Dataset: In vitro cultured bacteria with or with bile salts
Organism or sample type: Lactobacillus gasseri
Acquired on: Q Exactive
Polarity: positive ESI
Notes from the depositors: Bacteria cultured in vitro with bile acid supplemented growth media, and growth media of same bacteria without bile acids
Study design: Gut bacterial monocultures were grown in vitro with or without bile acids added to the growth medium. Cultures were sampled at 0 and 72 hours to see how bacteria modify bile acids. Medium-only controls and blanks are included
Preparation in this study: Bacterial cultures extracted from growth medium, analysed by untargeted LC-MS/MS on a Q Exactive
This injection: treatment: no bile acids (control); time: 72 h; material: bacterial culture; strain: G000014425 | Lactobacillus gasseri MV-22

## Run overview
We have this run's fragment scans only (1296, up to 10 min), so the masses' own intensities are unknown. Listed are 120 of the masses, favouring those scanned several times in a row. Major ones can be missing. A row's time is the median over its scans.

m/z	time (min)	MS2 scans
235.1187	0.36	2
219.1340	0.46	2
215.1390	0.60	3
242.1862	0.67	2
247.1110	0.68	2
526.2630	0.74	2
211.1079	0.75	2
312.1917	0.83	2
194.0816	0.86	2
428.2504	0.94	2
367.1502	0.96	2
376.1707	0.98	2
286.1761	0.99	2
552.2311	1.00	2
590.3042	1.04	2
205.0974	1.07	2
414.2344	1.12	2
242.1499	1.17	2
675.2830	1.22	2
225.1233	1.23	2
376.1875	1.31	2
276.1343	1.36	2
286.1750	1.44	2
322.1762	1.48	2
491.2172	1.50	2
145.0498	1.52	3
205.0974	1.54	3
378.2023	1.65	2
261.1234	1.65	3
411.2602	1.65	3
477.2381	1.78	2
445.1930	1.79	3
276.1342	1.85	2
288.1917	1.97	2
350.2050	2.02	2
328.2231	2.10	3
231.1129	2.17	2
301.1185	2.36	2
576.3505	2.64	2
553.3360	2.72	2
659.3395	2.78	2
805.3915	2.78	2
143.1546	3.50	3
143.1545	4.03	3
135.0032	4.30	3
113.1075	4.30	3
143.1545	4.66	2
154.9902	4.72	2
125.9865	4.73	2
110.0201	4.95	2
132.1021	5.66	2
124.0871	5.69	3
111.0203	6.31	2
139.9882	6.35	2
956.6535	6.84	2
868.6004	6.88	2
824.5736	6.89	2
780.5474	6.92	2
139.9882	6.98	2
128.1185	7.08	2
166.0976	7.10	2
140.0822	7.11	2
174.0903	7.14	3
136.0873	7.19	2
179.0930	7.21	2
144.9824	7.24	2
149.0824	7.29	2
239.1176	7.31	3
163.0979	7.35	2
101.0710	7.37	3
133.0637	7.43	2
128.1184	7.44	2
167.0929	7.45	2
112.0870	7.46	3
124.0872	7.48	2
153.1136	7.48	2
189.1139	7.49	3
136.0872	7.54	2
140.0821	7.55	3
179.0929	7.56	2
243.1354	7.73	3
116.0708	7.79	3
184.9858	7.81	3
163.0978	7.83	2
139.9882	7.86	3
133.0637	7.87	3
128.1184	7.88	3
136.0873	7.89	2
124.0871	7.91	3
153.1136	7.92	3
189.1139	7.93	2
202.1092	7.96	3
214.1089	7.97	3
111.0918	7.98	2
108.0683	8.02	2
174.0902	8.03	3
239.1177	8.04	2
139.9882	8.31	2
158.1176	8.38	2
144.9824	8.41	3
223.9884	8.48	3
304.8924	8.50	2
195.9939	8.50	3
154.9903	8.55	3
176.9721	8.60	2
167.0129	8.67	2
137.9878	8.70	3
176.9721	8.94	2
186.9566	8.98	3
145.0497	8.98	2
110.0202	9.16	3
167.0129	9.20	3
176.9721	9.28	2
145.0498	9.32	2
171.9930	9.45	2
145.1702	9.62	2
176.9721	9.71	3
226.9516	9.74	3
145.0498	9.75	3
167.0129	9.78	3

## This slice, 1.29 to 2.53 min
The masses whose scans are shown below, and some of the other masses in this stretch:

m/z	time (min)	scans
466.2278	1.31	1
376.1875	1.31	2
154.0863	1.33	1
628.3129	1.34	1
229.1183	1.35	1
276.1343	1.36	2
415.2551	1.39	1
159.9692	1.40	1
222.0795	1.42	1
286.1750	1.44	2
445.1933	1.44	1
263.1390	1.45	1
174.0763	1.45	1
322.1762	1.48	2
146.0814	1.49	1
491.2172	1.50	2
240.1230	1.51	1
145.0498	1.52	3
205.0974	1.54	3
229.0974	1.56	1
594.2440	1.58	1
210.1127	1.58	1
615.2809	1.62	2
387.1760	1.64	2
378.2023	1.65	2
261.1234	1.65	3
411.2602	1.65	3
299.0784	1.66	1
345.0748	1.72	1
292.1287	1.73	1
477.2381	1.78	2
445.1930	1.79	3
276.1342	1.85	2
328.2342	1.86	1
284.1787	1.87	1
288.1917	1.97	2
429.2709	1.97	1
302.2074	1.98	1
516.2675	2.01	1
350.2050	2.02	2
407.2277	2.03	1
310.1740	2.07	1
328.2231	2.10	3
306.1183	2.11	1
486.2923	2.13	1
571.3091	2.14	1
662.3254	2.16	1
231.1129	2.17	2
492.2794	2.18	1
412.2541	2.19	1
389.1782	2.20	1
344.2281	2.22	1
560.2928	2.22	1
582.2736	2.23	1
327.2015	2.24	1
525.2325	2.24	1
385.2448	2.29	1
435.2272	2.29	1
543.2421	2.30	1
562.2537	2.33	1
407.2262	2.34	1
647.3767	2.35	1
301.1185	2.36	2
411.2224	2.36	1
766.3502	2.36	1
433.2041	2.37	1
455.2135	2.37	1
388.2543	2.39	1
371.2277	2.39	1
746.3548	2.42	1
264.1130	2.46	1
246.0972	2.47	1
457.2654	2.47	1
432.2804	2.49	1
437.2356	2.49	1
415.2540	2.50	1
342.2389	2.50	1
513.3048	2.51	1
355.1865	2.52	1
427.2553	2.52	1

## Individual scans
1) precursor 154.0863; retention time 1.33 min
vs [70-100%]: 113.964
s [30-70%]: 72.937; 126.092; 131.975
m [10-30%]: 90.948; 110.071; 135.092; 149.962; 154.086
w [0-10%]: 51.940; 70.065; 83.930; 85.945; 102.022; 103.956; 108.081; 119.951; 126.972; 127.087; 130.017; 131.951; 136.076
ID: Ion formula probably C8H12NO2+. This spectrum alone may not be enough to confirm it. Much of the strong signal is not assigned to this ion.

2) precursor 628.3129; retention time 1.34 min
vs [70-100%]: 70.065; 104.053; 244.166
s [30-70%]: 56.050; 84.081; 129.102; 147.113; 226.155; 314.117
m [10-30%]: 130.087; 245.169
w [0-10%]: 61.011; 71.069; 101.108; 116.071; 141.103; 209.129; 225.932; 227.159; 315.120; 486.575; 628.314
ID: C27H46N7O8S+; most likely C27H45N7O8S as [M+H]+. No structure assigned. (p = 0.90). Likely class: Polypeptides.
Possible structures for C27H45N7O8S [M+H]+ (probability):
0.14 CSCCC(NC(=O)C(C)NC(=O)C1CCC(=O)N1)C(=O)NC(C)C(=O)N1CCCC1C(=O)NC(CCCCN)C(=O)O (in silico)
0.86 not listed
Annotated peaks:
56.050 C3H6N+
61.011 C2H5S+
70.065 C4H8N+
84.081 C5H10N+
101.108 C5H13N2+
104.053 C4H10NS+
116.071 C5H10NO2+
129.102 C6H13N2O+
130.087 C6H12NO2+
141.103 C7H13N2O+
147.113 C6H15N2O2+
209.129 C11H17N2O2+
226.155 C11H20N3O2+
244.166 C11H22N3O3+
314.117 C13H20N3O4S+
628.314 C27H46N7O8S+ precursor

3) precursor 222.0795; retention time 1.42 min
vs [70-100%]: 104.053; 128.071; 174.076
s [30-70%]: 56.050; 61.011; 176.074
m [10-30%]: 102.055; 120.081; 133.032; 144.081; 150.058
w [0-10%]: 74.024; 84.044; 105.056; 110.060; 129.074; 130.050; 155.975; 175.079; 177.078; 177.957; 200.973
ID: Likely N-lactoyl-Methionine, CSCCC(NC(=O)C(C)O)C(=O)O (C8H15NO4S, [M+H]+). (p = 0.75). Likely class: Carboxylic acids and derivatives.
Possible structures for C8H15NO4S [M+H]+ (probability):
0.75 N-lactoyl-Methionine, CSCCC(NC(=O)C(C)O)C(=O)O
0.25 not listed
Annotated peaks:
56.050 C3H6N+
61.011 C2H5S+
74.024 C2H4NO2+
84.044 C4H6NO+
102.055 C4H8NO2+
104.053 C4H10NS+
110.060 C6H8NO+
120.081 C8H10N+
128.071 C6H10NO2+ (C2H6O2S lost)
130.050 C5H8NO3+ (C3H8OS lost)
133.032 C5H9O2S+ (C3H7NO2 lost)
150.058 C5H12NO2S+ (C3H4O2 lost)
174.076 C7H12NO4+ (CH4S lost)
176.074 C7H14NO2S+ (CH2O2 lost)

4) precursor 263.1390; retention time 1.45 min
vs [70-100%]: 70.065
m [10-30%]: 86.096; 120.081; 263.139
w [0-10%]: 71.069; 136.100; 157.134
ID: [M+H]+ of C14H18N2O3; probably Prolylyphenylalanine, O=C(O)C(Cc1ccccc1)NC(=O)C1CCCN1 or a near isomer. (p = 0.76). Likely class: Carboxylic acids and derivatives.
Annotated peaks:
70.065 C4H8N+
86.096 C5H12N+
120.081 C8H10N+
263.139 C14H19N2O3+ precursor

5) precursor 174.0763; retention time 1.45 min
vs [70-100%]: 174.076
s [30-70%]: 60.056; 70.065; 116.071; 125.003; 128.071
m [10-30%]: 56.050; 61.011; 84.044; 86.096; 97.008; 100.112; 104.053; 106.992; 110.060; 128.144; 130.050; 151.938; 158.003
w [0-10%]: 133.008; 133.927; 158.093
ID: Ion formula probably C7H12NO4+. Possibly formed in the source.

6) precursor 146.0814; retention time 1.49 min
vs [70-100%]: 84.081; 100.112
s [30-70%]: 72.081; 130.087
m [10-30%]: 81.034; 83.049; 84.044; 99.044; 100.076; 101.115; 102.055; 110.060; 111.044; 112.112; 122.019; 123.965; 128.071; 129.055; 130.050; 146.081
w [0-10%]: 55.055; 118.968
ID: C6H12NO3+; most likely C6H11NO3 as [M+H]+. No structure assigned. (p = 0.82).
Annotated peaks:
55.055 C4H7+ (C2H5NO3 lost)
72.081 C4H10N+ (C2H2O3 lost)
81.034 C5H5O+
83.049 C5H7O+ (CH5NO2 lost)
84.044 C4H6NO+ (C2H6O2 lost)
84.081 C5H10N+ (CH2O3 lost)
99.044 C5H7O2+ (CH5NO lost)
100.076 C5H10NO+ (CH2O2 lost)
102.055 C4H8NO2+ (C2H4O lost)
110.060 C6H8NO+ (2 H2O lost)
111.044 C6H7O2+ (H2O + NH3 lost)
128.071 C6H10NO2+ (H2O lost)
129.055 C6H9O3+ (NH3 lost)
130.050 C5H8NO3+ (CH4 lost)
146.081 C6H12NO3+ precursor

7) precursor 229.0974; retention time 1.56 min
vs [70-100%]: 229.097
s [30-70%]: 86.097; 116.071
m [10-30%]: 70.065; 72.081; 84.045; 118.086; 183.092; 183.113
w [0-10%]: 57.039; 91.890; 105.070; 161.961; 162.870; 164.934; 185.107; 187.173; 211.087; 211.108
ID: The ion is C13H13N2O2+.

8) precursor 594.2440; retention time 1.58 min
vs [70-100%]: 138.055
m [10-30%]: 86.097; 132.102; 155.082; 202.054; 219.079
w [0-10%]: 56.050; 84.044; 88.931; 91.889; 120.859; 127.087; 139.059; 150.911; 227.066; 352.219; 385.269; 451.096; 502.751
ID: Ion formula probably C23H40N5O11S+. (p = 0.50).
Annotated peaks:
56.050 C3H6N+
84.044 C4H6NO+
86.097 C5H12N+
127.087 C6H11N2O+
132.102 C6H14NO2+
138.055 C7H8NO2+
155.082 C7H11N2O2+
202.054 C8H12NO3S+
219.079 C8H15N2O3S+
227.066 C9H11N2O5+
352.219 C13H30N5O6+

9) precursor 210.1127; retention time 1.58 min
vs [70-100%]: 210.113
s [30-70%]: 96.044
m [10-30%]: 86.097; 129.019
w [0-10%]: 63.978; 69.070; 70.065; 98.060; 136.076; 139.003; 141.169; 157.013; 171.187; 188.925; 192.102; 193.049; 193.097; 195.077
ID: Ion formula probably C11H16NO3+. (p = 0.70).
Annotated peaks:
69.070 C5H9+
70.065 C4H8N+
86.097 C5H12N+
96.044 C5H6NO+
98.060 C5H8NO+
136.076 C8H10NO+ (C3H6O2 lost)
192.102 C11H14NO2+ (H2O lost)
210.113 C11H16NO3+ precursor

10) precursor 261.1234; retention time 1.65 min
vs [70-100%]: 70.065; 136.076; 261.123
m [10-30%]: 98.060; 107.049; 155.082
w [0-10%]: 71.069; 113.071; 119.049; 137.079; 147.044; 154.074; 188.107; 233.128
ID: C14H16N2O3, seen as [M+H]+. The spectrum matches cyclo(tyrosyl-prolyl), c1(O)ccc(CC2N=C(O)C3CCCN3C2=O)cc1 (MSI level 2). (Organic acids and derivatives / Carboxylic acids and derivatives).
Annotated peaks:
70.065 C4H8N+ pyrrolinium (proline/pyrrolidine immonium)
98.060 C5H8NO+
107.049 C7H7O+ hydroxybenzyl
113.071 C5H9N2O+
119.049 C8H7O+
136.076 C8H10NO+ tyrosine immonium
147.044 C9H7O2+
155.082 C7H11N2O2+
188.107 C12H14NO+ (C2H3NO2 lost)
233.128 C13H17N2O2+ (CO lost)
261.123 C14H17N2O3+ precursor

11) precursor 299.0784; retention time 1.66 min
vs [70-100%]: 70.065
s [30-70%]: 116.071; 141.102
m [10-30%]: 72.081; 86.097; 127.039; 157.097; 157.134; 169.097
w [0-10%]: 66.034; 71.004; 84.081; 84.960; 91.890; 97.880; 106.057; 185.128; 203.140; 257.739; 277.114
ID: Elutes with scan 10, and together they fit one molecule, C14H16N2O3, as [M+H]+ there and [M+K]+ here. From this scan alone: Fragments with one fitting formula: 169.097 C8H13N2O2+, 157.097 C7H13N2O2+, 141.102 C7H13N2O+, 127.039 C6H7O3+, 116.071 C5H10NO2+, 86.097 C5H12N+, 84.081 C5H10N+, 72.081 C4H10N+, 70.065 C4H8N+, 66.034 C4H4N+. Formula: undetermined. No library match.

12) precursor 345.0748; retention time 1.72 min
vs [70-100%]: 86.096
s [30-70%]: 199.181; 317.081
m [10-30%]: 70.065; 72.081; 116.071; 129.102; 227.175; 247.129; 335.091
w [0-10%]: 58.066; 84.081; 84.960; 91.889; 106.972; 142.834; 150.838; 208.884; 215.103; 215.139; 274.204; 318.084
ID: Losses from the precursor: CO to 317.081. Fragments with one fitting formula: 129.102 C6H13N2O+, 116.071 C5H10NO2+, 86.096 C5H12N+, 84.081 C5H10N+, 72.081 C4H10N+, 70.065 C4H8N+, 58.066 C3H8N+. Formula: undetermined. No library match.

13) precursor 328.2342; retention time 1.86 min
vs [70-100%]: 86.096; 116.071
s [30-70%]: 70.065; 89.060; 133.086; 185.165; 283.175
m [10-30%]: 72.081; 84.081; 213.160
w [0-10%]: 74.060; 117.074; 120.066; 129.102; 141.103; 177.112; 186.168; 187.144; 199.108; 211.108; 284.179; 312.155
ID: Fragments with one fitting formula: 116.071 C5H10NO2+, 89.060 C4H9O2+, 86.096 C5H12N+, 84.081 C5H10N+, 72.081 C4H10N+, 70.065 C4H8N+. Formula: undetermined. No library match.

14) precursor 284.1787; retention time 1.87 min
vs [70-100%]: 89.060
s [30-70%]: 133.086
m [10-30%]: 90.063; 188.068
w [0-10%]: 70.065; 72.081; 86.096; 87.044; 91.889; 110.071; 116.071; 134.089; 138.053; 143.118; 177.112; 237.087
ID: Ion formula probably C12H27O7+. The selected precursor is its M+1 isotope peak. (p = 0.57)

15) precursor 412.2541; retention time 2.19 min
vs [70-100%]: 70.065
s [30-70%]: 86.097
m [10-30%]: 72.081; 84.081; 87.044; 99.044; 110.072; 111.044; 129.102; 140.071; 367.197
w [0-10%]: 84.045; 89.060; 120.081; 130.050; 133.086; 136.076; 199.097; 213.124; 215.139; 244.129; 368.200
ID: Ion formula probably C19H34N5O5+. This ion alone may not settle the call. (p = 0.52).
Annotated peaks:
70.065 C4H8N+
72.081 C4H10N+
84.045 C4H6NO+
84.081 C5H10N+
86.097 C5H12N+
87.044 C4H7O2+
99.044 C5H7O2+
110.072 C5H8N3+
111.044 C6H7O2+
120.081 C8H10N+
129.102 C6H13N2O+
130.050 C5H8NO3+
136.076 C8H10NO+
140.071 C7H10NO2+
213.124 C10H17N2O3+
215.139 C10H19N2O3+
244.129 C10H18N3O4+
367.197 C17H27N4O5+ (C2H7N lost)

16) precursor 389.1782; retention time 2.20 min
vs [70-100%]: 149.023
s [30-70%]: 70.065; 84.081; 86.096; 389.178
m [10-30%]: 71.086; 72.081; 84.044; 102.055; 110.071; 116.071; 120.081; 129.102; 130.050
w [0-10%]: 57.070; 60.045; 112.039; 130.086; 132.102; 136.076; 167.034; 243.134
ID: Fragments with one fitting formula: 136.076 C8H10NO+, 132.102 C6H14NO2+, 130.086 C6H12NO2+, 130.050 C5H8NO3+, 129.102 C6H13N2O+, 120.081 C8H10N+, 116.071 C5H10NO2+, 112.039 C5H6NO2+, 110.071 C5H8N3+, 102.055 C4H8NO2+, 86.096 C5H12N+, 84.081 C5H10N+, 84.044 C4H6NO+, 72.081 C4H10N+, 71.086 C5H11+, 70.065 C4H8N+, 60.045 C2H6NO+, 57.070 C4H9+. Formula: undetermined. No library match.

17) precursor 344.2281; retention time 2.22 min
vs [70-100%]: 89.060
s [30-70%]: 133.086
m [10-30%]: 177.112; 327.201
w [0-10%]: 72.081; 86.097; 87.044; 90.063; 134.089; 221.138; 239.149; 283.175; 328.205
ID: C14H30O8, seen as [M+NH4]+; assigned to heptaethylene glycol, OCCOCCOCCOCCOCCOCCOCCO. (p = 0.96). Likely class: Organooxygen compounds.
Possible structures for C14H30O8 [M+NH4]+ (probability):
0.96 heptaethylene glycol, OCCOCCOCCOCCOCCOCCOCCO
0.04 not listed
Annotated peaks:
89.060 C4H9O2+
133.086 C6H13O3+
177.112 C8H17O4+
327.201 C14H31O8+ (NH3 lost)

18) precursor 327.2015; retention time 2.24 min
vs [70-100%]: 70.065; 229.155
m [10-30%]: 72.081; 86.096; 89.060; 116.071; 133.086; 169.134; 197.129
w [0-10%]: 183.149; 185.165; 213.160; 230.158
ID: Elutes with scan 17, and together they fit one molecule, C14H30O8, as [M+NH4]+ there and [M+H]+ here. Without that clue: Fragments with one fitting formula: 169.134 C9H17N2O+, 133.086 C6H13O3+, 116.071 C5H10NO2+, 89.060 C4H9O2+, 86.096 C5H12N+, 72.081 C4H10N+, 70.065 C4H8N+. Formula: undetermined. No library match.

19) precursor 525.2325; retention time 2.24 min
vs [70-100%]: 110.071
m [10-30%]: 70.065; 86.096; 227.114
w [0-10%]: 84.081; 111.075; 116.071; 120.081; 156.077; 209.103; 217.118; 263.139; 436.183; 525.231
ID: Ion formula probably C22H33N6O9+. (p = 0.83). Likely class: Polypeptides.
Annotated peaks:
70.065 C4H8N+
86.096 C5H12N+
110.071 C5H8N3+
116.071 C5H10NO2+
120.081 C8H10N+
209.103 C9H13N4O2+
217.118 C9H17N2O4+
227.114 C9H15N4O3+
263.139 C14H19N2O3+
525.231 C22H33N6O9+ precursor

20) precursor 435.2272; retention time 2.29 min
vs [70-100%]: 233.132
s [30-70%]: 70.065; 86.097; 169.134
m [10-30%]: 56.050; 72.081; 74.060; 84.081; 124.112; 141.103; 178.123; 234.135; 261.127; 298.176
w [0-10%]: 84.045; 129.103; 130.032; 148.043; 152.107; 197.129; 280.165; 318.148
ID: C18H35N4O6S+; most likely C18H34N4O6S as [M+H]+. No structure assigned. (p = 0.71).
Annotated peaks:
56.050 C3H6N+
70.065 C4H8N+
72.081 C4H10N+
74.060 C3H8NO+
84.045 C4H6NO+
84.081 C5H10N+
86.097 C5H12N+
124.112 C8H14N+
129.103 C6H13N2O+
130.032 C5H8NOS+
141.103 C7H13N2O+
148.043 C5H10NO2S+
152.107 C9H14NO+
169.134 C9H17N2O+
178.123 C11H16NO+
197.129 C10H17N2O2+
261.127 C11H21N2O3S+
280.165 C14H22N3O3+
298.176 C14H24N3O4+
318.148 C13H24N3O4S+

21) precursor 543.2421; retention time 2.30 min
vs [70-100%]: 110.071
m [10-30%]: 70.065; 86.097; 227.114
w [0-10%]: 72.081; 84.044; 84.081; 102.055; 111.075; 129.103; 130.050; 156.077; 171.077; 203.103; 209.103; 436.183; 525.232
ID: Ion formula probably C25H36N4NaO8+. This ion alone may not settle the call. (p = 0.62).
Annotated peaks:
70.065 C4H8N+
72.081 C4H10N+
84.044 C4H6NO+
84.081 C5H10N+
86.097 C5H12N+
110.071 C5H8N3+
129.103 C6H13N2O+
203.103 C8H15N2O4+
209.103 C9H13N4O2+
227.114 C9H15N4O3+
525.232 C25H34N4NaO7+ (H2O lost)

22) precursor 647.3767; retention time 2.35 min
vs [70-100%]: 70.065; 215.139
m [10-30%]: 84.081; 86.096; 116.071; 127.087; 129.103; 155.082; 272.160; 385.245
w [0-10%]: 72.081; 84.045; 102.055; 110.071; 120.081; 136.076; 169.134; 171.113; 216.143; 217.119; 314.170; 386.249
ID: Ion formula probably C32H51N6O8+. (p = 0.51).
Annotated peaks:
70.065 C4H8N+
72.081 C4H10N+
84.045 C4H6NO+
84.081 C5H10N+
86.096 C5H12N+
102.055 C4H8NO2+
110.071 C5H8N3+
116.071 C5H10NO2+
120.081 C8H10N+
127.087 C6H11N2O+
129.103 C6H13N2O+
136.076 C8H10NO+
155.082 C7H11N2O2+
169.134 C9H17N2O+
171.113 C8H15N2O2+
215.139 C10H19N2O3+
217.119 C9H17N2O4+
272.160 C12H22N3O4+
385.245 C18H33N4O5+

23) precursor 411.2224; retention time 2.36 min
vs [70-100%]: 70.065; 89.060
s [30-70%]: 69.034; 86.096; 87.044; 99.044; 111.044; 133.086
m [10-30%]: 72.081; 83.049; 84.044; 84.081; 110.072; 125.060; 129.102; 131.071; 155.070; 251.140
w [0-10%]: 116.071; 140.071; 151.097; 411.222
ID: Fragments with one fitting formula: 155.070 C8H11O3+, 151.097 C6H15O4+, 140.071 C7H10NO2+, 133.086 C6H13O3+, 131.071 C6H11O3+, 129.102 C6H13N2O+, 125.060 C7H9O2+, 116.071 C5H10NO2+, 111.044 C6H7O2+, 110.072 C5H8N3+, 99.044 C5H7O2+, 89.060 C4H9O2+, 87.044 C4H7O2+, 86.096 C5H12N+, 84.081 C5H10N+, 84.044 C4H6NO+, 83.049 C5H7O+, 72.081 C4H10N+, 70.065 C4H8N+, 69.034 C4H5O+. Formula: undetermined. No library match.

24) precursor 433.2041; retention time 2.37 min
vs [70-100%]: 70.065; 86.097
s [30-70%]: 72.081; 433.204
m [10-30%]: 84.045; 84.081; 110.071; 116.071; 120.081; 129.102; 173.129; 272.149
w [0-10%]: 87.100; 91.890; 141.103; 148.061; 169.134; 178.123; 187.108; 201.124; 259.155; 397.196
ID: Fragments with one fitting formula: 173.129 C8H17N2O2+, 169.134 C9H17N2O+, 141.103 C7H13N2O+, 129.102 C6H13N2O+, 120.081 C8H10N+, 116.071 C5H10NO2+, 110.071 C5H8N3+, 86.097 C5H12N+, 84.081 C5H10N+, 84.045 C4H6NO+, 72.081 C4H10N+, 70.065 C4H8N+. Candidate ion formulas, none certain: C16H29N6O8+ 0.32. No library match.

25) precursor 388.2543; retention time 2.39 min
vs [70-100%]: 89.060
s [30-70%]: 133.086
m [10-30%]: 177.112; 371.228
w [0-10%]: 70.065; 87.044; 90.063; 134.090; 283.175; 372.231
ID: Likely Octaethylene glycol, OCCOCCOCCOCCOCCOCCOCCOCCO (C16H34O9, [M+NH4]+). (p = 0.90). Likely class: Organooxygen compounds.
Possible structures for C16H34O9 [M+NH4]+ (probability):
0.90 Octaethylene glycol, OCCOCCOCCOCCOCCOCCOCCOCCO
0.10 not listed
Annotated peaks:
89.060 C4H9O2+
133.086 C6H13O3+
177.112 C8H17O4+
371.228 C16H35O9+ (NH3 lost)

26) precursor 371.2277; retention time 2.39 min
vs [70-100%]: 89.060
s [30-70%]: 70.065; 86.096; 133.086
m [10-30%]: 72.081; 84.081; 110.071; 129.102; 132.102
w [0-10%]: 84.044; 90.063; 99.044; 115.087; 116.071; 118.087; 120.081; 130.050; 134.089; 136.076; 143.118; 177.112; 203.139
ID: Comes out with scan 25, and the two masses fit one molecule, C16H34O9, as [M+NH4]+ there and [M+H]+ here. Without that clue: Fragments with one fitting formula: 133.086 C6H13O3+, 132.102 C6H14NO2+, 129.102 C6H13N2O+, 110.071 C5H8N3+, 99.044 C5H7O2+, 89.060 C4H9O2+, 86.096 C5H12N+, 84.081 C5H10N+, 84.044 C4H6NO+, 72.081 C4H10N+, 70.065 C4H8N+. Formula: undetermined. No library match.

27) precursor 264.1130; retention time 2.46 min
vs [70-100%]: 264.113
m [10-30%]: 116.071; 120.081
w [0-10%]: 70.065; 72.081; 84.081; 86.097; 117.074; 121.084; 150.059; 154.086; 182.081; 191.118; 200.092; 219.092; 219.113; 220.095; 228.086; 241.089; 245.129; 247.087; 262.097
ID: Losses from the precursor: NH3 to 247.087, CH3NO to 219.092. Fragments with one fitting formula: 120.081 C8H10N+, 116.071 C5H10NO2+, 86.097 C5H12N+, 84.081 C5H10N+, 70.065 C4H8N+. Formula: undetermined. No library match.

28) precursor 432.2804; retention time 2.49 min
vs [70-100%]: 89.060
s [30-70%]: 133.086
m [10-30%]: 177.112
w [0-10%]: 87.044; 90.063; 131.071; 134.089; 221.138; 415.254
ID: Likely Nonaethylene glycol, OCCOCCOCCOCCOCCOCCOCCOCCOCCO (C18H38O10, [M+NH4]+). (p = 0.88). Likely class: Organooxygen compounds.
Possible structures for C18H38O10 [M+NH4]+ (probability):
0.88 Nonaethylene glycol, OCCOCCOCCOCCOCCOCCOCCOCCOCCO
0.12 not listed
Annotated peaks:
87.044 C4H7O2+
89.060 C4H9O2+
133.086 C6H13O3+
177.112 C8H17O4+
415.254 C18H39O10+ (NH3 lost)

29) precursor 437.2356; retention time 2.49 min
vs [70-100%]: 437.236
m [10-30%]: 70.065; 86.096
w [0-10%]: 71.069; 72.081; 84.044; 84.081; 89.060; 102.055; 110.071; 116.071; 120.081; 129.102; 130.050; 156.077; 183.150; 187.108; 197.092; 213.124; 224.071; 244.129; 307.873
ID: Appears at about the same time as scan 28, and the two masses fit one molecule, C18H38O10, as [M+NH4]+ there and [M+Na]+ here. From this scan alone: Fragments with one fitting formula: 130.050 C5H8NO3+, 129.102 C6H13N2O+, 120.081 C8H10N+, 116.071 C5H10NO2+, 110.071 C5H8N3+, 102.055 C4H8NO2+, 86.096 C5H12N+, 84.081 C5H10N+, 84.044 C4H6NO+, 72.081 C4H10N+, 70.065 C4H8N+. Candidate ion formulas, none certain: C16H33N6O8+ 0.19. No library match.

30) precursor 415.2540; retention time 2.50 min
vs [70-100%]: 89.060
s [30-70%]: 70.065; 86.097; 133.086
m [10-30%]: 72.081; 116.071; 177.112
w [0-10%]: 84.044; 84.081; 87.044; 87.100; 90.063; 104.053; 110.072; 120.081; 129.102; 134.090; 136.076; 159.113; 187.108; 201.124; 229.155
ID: Comes out with scan 28, and the two masses fit one molecule, C18H38O10, as [M+NH4]+ there and [M+H]+ here. Without that clue: Ion formula probably C19H35N4O6+. This scan alone may not settle the call. (p = 0.70).
Annotated peaks:
70.065 C4H8N+
72.081 C4H10N+
84.081 C5H10N+
86.097 C5H12N+
87.044 C4H7O2+
89.060 C4H9O2+
110.072 C5H8N3+
116.071 C5H10NO2+
129.102 C6H13N2O+
133.086 C6H13O3+
159.113 C7H15N2O2+
177.112 C8H17O4+

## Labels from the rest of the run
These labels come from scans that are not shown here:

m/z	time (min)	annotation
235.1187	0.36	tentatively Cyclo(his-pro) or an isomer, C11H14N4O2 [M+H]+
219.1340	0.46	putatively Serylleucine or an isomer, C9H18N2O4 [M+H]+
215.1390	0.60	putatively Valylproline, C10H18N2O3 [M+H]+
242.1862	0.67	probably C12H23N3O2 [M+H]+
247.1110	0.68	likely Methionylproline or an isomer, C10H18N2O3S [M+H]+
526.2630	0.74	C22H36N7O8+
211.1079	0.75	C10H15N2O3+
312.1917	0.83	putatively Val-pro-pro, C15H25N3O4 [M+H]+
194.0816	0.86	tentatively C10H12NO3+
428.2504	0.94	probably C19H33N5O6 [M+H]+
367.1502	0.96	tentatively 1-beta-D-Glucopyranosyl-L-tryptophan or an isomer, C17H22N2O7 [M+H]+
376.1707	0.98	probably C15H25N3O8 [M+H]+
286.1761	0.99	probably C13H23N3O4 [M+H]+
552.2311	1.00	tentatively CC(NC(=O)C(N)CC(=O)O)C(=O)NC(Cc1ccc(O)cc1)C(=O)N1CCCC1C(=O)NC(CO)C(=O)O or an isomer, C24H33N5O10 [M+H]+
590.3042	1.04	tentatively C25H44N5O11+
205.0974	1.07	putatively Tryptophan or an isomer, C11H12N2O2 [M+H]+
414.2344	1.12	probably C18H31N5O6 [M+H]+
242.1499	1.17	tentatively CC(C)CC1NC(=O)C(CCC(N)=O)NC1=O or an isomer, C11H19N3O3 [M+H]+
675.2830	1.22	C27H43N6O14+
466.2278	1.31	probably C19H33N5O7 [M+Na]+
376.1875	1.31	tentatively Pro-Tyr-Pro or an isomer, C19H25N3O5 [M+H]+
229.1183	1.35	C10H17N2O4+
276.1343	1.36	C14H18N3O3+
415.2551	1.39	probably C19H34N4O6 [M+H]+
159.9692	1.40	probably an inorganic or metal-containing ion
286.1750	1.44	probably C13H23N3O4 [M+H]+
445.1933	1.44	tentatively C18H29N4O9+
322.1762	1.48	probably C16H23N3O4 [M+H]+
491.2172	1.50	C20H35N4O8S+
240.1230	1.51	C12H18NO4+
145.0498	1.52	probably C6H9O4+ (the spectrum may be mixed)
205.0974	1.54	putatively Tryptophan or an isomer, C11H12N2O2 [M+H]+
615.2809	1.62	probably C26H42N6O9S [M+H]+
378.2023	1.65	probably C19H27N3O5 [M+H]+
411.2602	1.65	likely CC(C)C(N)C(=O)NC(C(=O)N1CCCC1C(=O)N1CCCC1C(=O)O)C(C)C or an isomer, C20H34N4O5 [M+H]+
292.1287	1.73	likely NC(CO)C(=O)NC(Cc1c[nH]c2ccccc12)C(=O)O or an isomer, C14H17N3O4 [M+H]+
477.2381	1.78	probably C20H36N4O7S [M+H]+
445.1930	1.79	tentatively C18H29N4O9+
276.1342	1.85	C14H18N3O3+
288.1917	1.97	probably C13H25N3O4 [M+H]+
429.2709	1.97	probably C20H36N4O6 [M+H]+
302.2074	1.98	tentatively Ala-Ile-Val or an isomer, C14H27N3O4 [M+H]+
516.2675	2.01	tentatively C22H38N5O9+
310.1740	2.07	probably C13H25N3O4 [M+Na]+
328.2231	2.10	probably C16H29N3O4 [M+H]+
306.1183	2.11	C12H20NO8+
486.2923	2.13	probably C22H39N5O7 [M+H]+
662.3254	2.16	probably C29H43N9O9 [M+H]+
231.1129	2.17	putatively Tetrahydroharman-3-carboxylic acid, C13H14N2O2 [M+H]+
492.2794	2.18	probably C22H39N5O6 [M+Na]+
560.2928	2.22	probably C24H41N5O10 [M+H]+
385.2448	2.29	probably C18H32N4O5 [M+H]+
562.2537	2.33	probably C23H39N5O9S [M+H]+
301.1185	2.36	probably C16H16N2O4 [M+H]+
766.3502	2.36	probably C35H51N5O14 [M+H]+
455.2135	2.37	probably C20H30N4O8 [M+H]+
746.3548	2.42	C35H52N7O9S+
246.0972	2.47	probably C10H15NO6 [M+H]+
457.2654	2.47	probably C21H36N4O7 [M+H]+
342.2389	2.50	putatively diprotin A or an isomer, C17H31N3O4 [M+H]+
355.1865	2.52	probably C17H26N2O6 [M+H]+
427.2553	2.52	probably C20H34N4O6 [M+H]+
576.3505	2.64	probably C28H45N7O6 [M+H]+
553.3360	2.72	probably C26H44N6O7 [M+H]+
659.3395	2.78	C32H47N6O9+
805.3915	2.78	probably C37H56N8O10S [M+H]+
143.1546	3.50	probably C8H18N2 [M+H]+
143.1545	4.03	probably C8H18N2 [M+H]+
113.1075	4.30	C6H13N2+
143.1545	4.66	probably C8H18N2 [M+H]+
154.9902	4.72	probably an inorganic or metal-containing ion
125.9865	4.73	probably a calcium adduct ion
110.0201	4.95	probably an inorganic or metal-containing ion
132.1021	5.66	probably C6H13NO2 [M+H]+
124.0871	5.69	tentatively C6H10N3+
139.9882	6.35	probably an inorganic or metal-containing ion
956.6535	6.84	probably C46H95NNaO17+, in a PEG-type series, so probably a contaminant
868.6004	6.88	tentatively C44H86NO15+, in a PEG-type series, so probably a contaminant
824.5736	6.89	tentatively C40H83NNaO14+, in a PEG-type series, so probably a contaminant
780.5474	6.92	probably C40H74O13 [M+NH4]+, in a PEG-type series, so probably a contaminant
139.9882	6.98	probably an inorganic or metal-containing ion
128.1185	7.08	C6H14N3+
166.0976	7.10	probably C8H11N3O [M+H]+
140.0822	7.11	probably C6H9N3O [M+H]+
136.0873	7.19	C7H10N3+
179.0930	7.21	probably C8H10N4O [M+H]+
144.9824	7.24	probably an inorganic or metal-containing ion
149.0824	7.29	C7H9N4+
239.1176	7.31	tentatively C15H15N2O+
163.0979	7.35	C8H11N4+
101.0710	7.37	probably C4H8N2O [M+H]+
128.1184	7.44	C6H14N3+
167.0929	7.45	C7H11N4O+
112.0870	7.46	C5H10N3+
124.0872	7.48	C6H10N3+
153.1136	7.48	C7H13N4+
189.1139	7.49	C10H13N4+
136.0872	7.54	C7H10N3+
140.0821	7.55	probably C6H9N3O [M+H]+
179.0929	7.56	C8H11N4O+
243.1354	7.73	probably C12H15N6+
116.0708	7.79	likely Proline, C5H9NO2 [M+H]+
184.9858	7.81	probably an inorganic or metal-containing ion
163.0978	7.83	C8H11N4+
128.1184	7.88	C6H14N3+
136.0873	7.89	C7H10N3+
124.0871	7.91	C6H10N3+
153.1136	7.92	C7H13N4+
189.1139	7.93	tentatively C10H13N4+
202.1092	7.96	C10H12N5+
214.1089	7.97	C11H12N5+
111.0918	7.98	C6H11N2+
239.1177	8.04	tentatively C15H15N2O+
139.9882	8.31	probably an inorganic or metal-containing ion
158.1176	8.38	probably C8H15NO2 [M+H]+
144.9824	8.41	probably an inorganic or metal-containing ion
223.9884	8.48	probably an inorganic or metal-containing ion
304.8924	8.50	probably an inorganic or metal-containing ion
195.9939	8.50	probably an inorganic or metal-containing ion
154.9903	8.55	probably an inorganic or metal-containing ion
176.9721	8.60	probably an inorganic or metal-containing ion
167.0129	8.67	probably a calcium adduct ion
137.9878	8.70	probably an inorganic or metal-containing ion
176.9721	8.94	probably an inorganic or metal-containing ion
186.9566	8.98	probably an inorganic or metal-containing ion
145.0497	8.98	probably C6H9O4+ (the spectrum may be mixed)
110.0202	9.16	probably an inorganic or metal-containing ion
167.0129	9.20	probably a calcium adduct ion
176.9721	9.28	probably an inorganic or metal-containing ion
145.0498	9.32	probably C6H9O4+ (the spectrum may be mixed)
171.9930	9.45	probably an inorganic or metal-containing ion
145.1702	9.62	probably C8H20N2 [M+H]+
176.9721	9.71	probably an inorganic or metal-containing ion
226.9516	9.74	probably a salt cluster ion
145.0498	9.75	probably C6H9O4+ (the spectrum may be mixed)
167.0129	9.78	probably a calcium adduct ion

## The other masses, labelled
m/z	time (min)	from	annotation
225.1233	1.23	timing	probably [M+H-NH3]+ of the molecule that gives 242.1499 (tentatively CC(C)CC1NC(=O)C(CCC(N)=O)NC1=O or an isomer)
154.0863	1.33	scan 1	tentatively C8H12NO2+ (the spectrum may be mixed)
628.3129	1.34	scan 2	probably C27H45N7O8S [M+H]+
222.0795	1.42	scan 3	likely N-lactoyl-Methionine, C8H15NO4S [M+H]+
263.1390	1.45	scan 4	likely Prolylyphenylalanine or an isomer, C14H18N2O3 [M+H]+
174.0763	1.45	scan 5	tentatively C7H12NO4+
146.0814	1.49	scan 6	probably C6H11NO3 [M+H]+
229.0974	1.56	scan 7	probably C13H13N2O2+
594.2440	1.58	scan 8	tentatively C23H40N5O11S+
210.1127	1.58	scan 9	tentatively C11H16NO3+
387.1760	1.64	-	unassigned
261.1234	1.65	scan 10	putatively cyclo(tyrosyl-prolyl), C14H16N2O3 [M+H]+
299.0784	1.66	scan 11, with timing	probably [M+K]+ of the molecule that gives 261.1234 (putatively cyclo(tyrosyl-prolyl))
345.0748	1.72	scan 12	unassigned
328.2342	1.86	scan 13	unassigned
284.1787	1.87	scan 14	perhaps an isotope peak of C12H27O7+
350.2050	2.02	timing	probably [M+Na]+ of the molecule that gives 328.2231 (C16H29N3O4)
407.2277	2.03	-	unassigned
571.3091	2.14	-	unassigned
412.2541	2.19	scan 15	tentatively C19H34N5O5+
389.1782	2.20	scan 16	unassigned
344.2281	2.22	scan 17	heptaethylene glycol, C14H30O8 [M+NH4]+, usually a lab contaminant
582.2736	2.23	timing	probably [M+Na]+ of the molecule that gives 560.2928 (C24H41N5O10)
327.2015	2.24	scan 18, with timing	probably [M+H]+ of the molecule that gives 344.2281 (heptaethylene glycol), usually a lab contaminant
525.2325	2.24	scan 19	tentatively C22H33N6O9+
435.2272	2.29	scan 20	probably C18H34N4O6S [M+H]+
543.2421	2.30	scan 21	tentatively C25H36N4NaO8+
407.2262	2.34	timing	probably [M+Na]+ of the molecule that gives 385.2448 (C18H32N4O5)
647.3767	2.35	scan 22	tentatively C32H51N6O8+
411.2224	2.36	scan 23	unassigned
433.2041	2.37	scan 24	unassigned
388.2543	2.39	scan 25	likely Octaethylene glycol, C16H34O9 [M+NH4]+, usually a lab contaminant
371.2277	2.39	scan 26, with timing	probably [M+H]+ of the molecule that gives 388.2543 (likely Octaethylene glycol), usually a lab contaminant
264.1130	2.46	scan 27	unassigned
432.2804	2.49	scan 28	likely Nonaethylene glycol, C18H38O10 [M+NH4]+, usually a lab contaminant
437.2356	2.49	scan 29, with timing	probably [M+Na]+ of the molecule that gives 432.2804 (likely Nonaethylene glycol), usually a lab contaminant
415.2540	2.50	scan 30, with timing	tentatively C19H35N4O6+, though it may just be [M+H]+ of the molecule that gives 432.2804 (likely Nonaethylene glycol), usually a lab contaminant
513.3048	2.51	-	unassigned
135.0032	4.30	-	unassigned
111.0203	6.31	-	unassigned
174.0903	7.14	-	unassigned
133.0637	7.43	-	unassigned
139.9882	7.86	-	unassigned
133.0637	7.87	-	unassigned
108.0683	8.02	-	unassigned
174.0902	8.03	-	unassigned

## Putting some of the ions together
- At 1.17 min, 2 masses probably come from one molecule, tentatively CC(C)CC1NC(=O)C(CCC(N)=O)NC1=O or an isomer (C11H19N3O3): 242.1499 [M+H]+ and 225.1233 [M+H-NH3]+.
- At 1.65 min, 2 masses probably come from one molecule, putatively cyclo(tyrosyl-prolyl) (C14H16N2O3): 261.1234 [M+H]+ and 299.0784 [M+K]+.
- At 2.10 min, 2 masses probably come from one molecule, C16H29N3O4: 328.2231 [M+H]+ and 350.2050 [M+Na]+.
- At 2.22 min, 2 masses probably come from one molecule, heptaethylene glycol (C14H30O8), usually a lab contaminant: 344.2281 [M+NH4]+ and 327.2015 [M+H]+.
- At 2.22 min, 2 masses probably come from one molecule, C24H41N5O10: 560.2928 [M+H]+ and 582.2736 [M+Na]+.
- At 2.29 min, 2 masses probably come from one molecule, C18H32N4O5: 385.2448 [M+H]+ and 407.2262 [M+Na]+.
- At 2.39 min, 2 masses probably come from one molecule, likely Octaethylene glycol (C16H34O9), usually a lab contaminant: 388.2543 [M+NH4]+ and 371.2277 [M+H]+.
- At 2.49 min, 2 masses probably come from one molecule, likely Nonaethylene glycol (C18H38O10), usually a lab contaminant: 432.2804 [M+NH4]+ and 437.2356 [M+Na]+.